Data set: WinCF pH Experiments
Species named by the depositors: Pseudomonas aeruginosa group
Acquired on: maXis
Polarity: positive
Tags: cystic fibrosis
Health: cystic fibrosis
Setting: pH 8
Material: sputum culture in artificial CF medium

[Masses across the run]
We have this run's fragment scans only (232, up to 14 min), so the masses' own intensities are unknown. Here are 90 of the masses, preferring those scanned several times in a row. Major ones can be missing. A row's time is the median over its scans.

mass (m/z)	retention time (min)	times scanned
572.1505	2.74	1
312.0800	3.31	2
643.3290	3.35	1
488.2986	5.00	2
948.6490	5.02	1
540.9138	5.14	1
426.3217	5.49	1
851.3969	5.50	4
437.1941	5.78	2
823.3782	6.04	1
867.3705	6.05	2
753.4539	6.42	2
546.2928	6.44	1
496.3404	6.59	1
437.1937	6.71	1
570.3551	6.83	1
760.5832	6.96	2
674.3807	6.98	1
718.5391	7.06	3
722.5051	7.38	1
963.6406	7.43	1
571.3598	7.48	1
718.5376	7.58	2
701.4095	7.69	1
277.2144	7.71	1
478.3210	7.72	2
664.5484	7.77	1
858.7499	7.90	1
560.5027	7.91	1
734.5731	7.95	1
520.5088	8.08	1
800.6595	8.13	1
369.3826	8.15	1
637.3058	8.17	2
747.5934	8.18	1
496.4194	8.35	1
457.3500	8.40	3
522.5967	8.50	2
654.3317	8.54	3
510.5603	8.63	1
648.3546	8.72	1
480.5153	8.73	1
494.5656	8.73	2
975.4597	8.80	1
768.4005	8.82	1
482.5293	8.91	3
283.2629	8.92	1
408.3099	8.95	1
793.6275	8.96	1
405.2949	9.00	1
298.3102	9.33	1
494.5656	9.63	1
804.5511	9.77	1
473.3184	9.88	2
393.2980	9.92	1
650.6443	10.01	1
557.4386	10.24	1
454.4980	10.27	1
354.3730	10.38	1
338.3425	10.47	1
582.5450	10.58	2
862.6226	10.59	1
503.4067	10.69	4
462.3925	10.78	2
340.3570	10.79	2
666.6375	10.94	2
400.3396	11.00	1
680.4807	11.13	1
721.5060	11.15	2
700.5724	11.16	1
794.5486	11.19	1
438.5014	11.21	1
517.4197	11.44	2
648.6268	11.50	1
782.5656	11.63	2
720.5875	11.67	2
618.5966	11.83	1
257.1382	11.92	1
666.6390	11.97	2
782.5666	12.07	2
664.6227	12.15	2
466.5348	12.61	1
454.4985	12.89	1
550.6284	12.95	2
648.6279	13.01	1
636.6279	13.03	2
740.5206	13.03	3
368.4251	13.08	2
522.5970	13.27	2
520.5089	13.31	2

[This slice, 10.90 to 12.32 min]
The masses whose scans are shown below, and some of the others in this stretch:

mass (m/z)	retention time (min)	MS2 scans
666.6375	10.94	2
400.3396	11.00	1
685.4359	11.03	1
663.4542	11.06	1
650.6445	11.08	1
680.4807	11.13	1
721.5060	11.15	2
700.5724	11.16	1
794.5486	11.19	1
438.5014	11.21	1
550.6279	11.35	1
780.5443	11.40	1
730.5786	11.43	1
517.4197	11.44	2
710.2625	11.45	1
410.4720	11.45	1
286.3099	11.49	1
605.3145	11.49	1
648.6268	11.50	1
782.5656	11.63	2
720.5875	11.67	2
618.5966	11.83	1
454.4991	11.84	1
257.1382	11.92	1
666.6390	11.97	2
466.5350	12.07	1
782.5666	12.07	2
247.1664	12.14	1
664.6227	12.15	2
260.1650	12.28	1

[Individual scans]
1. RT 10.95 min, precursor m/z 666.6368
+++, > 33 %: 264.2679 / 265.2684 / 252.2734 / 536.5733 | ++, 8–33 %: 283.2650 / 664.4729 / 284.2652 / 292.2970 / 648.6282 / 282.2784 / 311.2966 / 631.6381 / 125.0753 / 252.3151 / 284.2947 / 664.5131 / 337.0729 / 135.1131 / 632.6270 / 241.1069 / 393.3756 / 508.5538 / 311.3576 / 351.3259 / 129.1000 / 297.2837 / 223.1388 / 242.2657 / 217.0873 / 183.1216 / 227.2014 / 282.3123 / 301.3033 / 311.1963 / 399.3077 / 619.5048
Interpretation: Tentative composition C42H84NO4+.

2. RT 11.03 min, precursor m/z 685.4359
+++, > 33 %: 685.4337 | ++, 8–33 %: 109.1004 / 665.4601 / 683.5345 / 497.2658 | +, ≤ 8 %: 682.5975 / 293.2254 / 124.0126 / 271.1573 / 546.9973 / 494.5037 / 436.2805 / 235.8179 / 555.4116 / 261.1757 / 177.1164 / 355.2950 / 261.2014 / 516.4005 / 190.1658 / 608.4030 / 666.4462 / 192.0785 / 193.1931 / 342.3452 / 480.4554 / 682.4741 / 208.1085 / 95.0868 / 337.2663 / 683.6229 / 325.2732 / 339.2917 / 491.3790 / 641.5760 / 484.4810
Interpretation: Tentative composition C42H63NaO4P+. This ion alone may not settle the call.

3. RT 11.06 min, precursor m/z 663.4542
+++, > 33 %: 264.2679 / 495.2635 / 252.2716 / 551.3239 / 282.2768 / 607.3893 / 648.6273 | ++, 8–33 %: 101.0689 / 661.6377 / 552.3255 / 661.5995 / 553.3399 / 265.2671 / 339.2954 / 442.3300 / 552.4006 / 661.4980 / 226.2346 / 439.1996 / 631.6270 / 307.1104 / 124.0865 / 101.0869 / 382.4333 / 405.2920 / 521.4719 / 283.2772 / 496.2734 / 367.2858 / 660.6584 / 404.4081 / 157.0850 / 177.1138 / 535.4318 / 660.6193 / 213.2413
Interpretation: Composition C42H64O4P+; not identified further. A better scan would help confirm this. Some main peaks are unassigned, so the spectrum may be mixed.

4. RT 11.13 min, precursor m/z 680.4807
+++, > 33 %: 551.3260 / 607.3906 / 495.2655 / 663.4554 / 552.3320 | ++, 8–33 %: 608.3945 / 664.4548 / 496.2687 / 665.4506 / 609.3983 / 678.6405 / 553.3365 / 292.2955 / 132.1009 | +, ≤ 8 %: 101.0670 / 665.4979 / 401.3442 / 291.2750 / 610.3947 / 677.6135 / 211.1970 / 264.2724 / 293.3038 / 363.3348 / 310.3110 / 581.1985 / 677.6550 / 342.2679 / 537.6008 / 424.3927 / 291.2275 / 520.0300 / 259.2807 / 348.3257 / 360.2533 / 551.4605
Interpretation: [M+NH4]+ of C42H63O4P; a weak lead is Tris(2,4-di-tert-butylphenyl)phosphate, CC(C)(C)c1ccc(OP(=O)(Oc2ccc(C(C)(C)C)cc2C(C)(C)C)Oc2ccc(C(C)(C)C)cc2C(C)(C)C)c(C(C)(C)C)c1 or something close to it. Estimated probability 0.57. Likely class: Organic phosphoric acids and derivatives.
Possible structures for C42H63O4P [M+NH4]+ (probability): 0.43 Tris(2,4-di-tert-butylphenyl)phosphate, CC(C)(C)c1ccc(OP(=O)(Oc2ccc(C(C)(C)C)cc2C(C)(C)C)Oc2ccc(C(C)(C)C)cc2C(C)(C)C)c(C(C)(C)C)c1; 0.57 other
Peaks: 663.4554 = C42H64O4P+ loss of NH3; 607.3906 = C38H56O4P+ loss of C4H11N; 551.3260 = C34H48O4P+; 495.2655 = C30H40O4P+; 424.3927 = C30H50N+; 348.3257 = C23H42NO+; 310.3110 = C20H40NO+

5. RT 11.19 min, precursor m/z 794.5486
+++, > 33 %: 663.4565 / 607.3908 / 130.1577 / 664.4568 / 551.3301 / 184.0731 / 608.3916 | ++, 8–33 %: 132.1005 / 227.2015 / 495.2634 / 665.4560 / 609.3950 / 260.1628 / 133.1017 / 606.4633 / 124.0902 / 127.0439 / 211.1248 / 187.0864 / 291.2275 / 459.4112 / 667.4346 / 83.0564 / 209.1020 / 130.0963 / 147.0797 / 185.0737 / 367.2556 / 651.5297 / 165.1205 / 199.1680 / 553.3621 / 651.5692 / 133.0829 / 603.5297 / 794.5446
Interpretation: Low-mass fragments fit 133.1017 C10H13+, 130.0963 C5H12N3O+.

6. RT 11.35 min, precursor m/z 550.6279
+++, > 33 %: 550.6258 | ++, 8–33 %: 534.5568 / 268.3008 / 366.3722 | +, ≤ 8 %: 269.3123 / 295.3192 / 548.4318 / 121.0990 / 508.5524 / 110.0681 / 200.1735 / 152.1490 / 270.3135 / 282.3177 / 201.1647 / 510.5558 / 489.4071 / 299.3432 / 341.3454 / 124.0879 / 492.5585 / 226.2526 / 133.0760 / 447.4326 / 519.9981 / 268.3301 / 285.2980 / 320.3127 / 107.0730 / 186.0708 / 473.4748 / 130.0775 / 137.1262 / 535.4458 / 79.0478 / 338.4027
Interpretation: Tentative composition C38H80N+.

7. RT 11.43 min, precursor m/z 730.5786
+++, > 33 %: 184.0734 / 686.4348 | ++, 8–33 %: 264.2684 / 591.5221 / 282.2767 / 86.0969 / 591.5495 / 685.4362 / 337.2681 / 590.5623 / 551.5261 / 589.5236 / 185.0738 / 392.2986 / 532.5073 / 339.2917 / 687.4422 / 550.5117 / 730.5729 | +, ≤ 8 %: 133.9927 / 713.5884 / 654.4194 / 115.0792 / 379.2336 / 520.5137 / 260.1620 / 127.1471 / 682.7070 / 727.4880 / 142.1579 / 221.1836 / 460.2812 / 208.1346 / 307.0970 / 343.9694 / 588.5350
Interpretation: Tentative composition C41H81NO7P+. Estimated probability 0.76. Likely class: Glycerophospholipids. A better scan would help confirm this.
Peaks: 730.5729 = C41H81NO7P+ precursor; 590.5623 = C35H77NO3P+; 588.5350 = C38H70NO3+; 532.5073 = C35H66NO2+; 460.2812 = C23H43NO6P+; 264.2684 = C18H34N+; 142.1579 = C9H20N+; 127.1471 = C9H19+; 86.0969 = C5H12N+

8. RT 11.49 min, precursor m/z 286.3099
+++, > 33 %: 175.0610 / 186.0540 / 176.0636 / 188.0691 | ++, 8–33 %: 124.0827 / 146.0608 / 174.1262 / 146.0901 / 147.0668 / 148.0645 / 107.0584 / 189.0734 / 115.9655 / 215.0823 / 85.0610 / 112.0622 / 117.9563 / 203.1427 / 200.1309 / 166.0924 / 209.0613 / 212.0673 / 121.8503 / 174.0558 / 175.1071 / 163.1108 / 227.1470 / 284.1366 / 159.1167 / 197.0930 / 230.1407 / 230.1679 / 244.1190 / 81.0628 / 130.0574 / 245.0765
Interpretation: Not annotated.

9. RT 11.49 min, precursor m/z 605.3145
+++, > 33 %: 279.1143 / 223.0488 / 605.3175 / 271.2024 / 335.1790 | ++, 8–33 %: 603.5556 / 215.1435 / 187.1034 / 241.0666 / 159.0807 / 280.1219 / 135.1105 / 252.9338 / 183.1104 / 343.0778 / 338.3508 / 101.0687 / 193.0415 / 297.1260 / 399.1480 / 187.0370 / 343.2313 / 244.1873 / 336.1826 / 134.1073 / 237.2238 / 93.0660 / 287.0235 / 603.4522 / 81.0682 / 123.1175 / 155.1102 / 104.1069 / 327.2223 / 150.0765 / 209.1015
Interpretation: [M+H]+ of C33H50O6P2; best candidate, uncertain: Bis (2,4-di-tert-butylphenyl) pentaerythritol diphosphite, CC(C)(C)c1ccc(OP2OCC3(CO2)COP(Oc2ccc(C(C)(C)C)cc2C(C)(C)C)OC3)c(C(C)(C)C)c1.

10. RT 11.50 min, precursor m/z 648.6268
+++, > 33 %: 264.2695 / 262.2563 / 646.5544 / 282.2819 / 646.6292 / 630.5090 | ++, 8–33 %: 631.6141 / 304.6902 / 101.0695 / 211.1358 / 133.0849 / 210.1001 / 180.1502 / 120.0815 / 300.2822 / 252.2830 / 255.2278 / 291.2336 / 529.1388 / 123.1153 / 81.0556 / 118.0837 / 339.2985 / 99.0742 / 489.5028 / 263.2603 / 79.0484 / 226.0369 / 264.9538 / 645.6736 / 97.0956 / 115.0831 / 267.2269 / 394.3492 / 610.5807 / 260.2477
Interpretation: Composition C42H82NO3+; not identified further. A better scan would help confirm this. Some main peaks are unassigned, so the spectrum may be mixed.

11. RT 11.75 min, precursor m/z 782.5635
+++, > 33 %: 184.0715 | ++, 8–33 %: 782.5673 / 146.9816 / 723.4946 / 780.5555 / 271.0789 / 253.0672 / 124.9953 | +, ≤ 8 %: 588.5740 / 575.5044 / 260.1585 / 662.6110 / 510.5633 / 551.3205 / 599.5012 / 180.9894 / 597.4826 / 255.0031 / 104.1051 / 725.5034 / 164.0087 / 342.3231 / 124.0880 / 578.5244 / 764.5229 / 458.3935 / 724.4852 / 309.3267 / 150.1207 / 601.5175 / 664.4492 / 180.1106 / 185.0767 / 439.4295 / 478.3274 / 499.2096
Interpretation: Tentative composition C44H81NO8P+. A better scan would help confirm this.

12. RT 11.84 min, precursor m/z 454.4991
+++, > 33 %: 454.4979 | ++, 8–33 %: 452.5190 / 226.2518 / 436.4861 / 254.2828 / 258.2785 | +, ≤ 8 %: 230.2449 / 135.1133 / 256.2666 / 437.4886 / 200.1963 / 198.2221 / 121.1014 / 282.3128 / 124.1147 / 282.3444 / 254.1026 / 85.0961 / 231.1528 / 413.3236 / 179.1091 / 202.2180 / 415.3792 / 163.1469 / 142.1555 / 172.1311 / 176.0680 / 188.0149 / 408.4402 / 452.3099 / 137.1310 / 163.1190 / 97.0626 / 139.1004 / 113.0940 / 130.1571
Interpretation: Tentative composition C30H64NO+. A better scan would help confirm this.

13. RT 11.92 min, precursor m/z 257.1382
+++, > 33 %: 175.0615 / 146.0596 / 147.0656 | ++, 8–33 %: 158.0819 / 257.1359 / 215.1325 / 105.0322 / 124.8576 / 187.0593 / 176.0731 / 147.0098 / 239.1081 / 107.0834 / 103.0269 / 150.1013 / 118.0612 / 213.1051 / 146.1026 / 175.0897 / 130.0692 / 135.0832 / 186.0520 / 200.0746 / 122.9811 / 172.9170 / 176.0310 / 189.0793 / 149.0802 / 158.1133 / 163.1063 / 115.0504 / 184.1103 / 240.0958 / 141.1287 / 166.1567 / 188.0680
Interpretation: No confident match or formula.

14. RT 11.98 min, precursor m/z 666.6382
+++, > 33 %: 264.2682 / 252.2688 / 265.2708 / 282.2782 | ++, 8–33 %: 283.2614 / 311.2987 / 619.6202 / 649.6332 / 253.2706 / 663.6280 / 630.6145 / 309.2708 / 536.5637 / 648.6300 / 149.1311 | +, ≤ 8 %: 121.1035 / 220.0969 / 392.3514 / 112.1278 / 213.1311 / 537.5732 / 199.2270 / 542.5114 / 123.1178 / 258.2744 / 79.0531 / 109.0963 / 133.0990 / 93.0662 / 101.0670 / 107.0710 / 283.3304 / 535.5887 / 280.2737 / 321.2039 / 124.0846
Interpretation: Tentatively the lipid Cer 42:1;O3 (C42H83NO4, [M+H]+). Estimated probability 0.64.
Peaks: 648.6300 = C42H82NO3+ loss of H2O; 630.6145 = C42H80NO2+ loss of 2 H2O; 542.5114 = C33H68NO4+; 283.2614 = C18H35O2+; 282.2782 = C18H36NO+; 264.2682 = C18H34N+; 252.2688 = C17H34N+; 107.0710 = C4H11O3+; 79.0531 = C6H7+

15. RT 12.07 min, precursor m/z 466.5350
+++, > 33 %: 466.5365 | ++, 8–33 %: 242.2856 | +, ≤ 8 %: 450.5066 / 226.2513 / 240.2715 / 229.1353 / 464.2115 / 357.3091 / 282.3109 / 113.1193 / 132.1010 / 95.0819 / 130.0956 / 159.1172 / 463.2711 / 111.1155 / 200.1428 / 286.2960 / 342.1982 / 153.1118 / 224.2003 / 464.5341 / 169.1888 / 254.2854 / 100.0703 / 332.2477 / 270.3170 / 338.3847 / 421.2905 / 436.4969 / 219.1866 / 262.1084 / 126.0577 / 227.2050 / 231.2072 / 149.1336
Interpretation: Tentative composition C32H68N+.

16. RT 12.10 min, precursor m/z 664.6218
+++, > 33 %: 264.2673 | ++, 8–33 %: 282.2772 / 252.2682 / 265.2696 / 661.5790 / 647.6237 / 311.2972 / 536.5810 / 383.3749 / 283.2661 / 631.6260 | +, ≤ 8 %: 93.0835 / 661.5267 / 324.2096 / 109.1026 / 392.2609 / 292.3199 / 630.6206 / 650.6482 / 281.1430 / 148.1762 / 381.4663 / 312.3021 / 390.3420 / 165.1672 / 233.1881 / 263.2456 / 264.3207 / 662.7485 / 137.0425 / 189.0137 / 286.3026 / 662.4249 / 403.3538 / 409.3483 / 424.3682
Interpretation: Probably Cer 42:2;O3, C42H81NO4, as [M+H]+. Estimated probability 0.74.
Peaks: 282.2772 = C18H36NO+; 264.2673 = C18H34N+; 252.2682 = C17H34N+

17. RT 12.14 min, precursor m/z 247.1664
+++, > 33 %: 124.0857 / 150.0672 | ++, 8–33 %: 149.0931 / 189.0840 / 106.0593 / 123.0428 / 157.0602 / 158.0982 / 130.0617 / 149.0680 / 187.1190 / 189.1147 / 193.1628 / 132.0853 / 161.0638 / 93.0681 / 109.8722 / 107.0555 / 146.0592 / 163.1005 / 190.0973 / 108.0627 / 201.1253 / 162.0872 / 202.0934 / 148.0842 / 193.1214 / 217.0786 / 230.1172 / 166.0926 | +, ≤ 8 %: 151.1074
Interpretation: Tentative composition C12H19N6+. A better scan would help confirm this. Some main peaks are unassigned, so the spectrum may be mixed.

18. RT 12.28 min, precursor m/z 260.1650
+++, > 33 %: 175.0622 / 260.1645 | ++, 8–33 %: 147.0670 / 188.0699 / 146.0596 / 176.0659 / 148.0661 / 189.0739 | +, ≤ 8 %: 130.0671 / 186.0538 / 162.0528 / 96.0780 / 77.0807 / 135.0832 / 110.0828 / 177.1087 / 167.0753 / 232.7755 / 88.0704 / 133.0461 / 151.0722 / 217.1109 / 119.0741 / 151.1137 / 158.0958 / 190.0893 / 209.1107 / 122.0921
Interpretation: Likely 2-heptyl-3-hydroxy-4(1H)-Quinolone, CCCCCCCc1nc2ccccc2c(O)c1O or a close isomer (C16H21NO2, [M+H]+). Estimated probability 0.74.
Possible structures for C16H21NO2 [M+H]+ (probability): 0.43 2-heptyl-3-hydroxy-4(1H)-Quinolone, CCCCCCCc1nc2ccccc2c(O)c1O; 0.57 other
Peaks: 260.1645 = C16H22NO2+ precursor; 188.0699 = C11H10NO2+ loss of C5H12; 175.0622 = C10H9NO2+•; 158.0958 = C11H12N+; 147.0670 = C9H9NO+•; 146.0596 = C9H8NO+

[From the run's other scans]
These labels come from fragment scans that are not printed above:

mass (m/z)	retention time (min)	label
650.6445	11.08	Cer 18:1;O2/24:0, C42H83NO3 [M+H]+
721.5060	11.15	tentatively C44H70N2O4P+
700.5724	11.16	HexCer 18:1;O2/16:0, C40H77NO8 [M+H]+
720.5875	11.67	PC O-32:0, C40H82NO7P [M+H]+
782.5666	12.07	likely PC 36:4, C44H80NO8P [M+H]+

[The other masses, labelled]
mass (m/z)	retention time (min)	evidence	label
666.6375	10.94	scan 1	tentatively C42H84NO4+
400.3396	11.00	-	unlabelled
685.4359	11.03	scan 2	tentatively C42H63NaO4P+
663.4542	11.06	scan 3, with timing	probably [M+H]+ of the molecule that gives 680.4807 (tentatively Tris(2,4-di-tert-butylphenyl)phosphate or an isomer), usually a lab contaminant
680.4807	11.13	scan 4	tentatively Tris(2,4-di-tert-butylphenyl)phosphate or an isomer, C42H63O4P [M+NH4]+, usually a lab contaminant
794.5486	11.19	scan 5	unlabelled
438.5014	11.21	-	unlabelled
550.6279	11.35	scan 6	tentatively C38H80N+
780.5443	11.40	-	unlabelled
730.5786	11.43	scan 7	tentatively C41H81NO7P+
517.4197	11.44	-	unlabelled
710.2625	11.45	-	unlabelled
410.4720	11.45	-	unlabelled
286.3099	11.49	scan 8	unlabelled
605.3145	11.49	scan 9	tentatively Bis (2,4-di-tert-butylphenyl) pentaerythritol diphosphite, C33H50O6P2 [M+H]+, usually a lab contaminant
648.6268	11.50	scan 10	probably C42H82NO3+ (the spectrum may be mixed)
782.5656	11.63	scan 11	tentatively C44H81NO8P+
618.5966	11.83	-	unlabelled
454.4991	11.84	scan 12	tentatively C30H64NO+
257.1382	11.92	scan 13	unlabelled
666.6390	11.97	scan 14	tentatively Cer 42:1;O3, C42H83NO4 [M+H]+
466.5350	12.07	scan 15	tentatively C32H68N+
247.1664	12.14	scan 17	tentatively C12H19N6+ (the spectrum may be mixed)
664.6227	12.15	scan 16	likely Cer 42:2;O3, C42H81NO4 [M+H]+
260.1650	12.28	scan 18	likely 2-heptyl-3-hydroxy-4(1H)-Quinolone or an isomer, C16H21NO2 [M+H]+

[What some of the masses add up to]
- At 11.13 min, 2 masses probably come from one molecule, tentatively Tris(2,4-di-tert-butylphenyl)phosphate or an isomer (C42H63O4P), usually a lab contaminant: 680.4807 [M+NH4]+ and 663.4542 [M+H]+.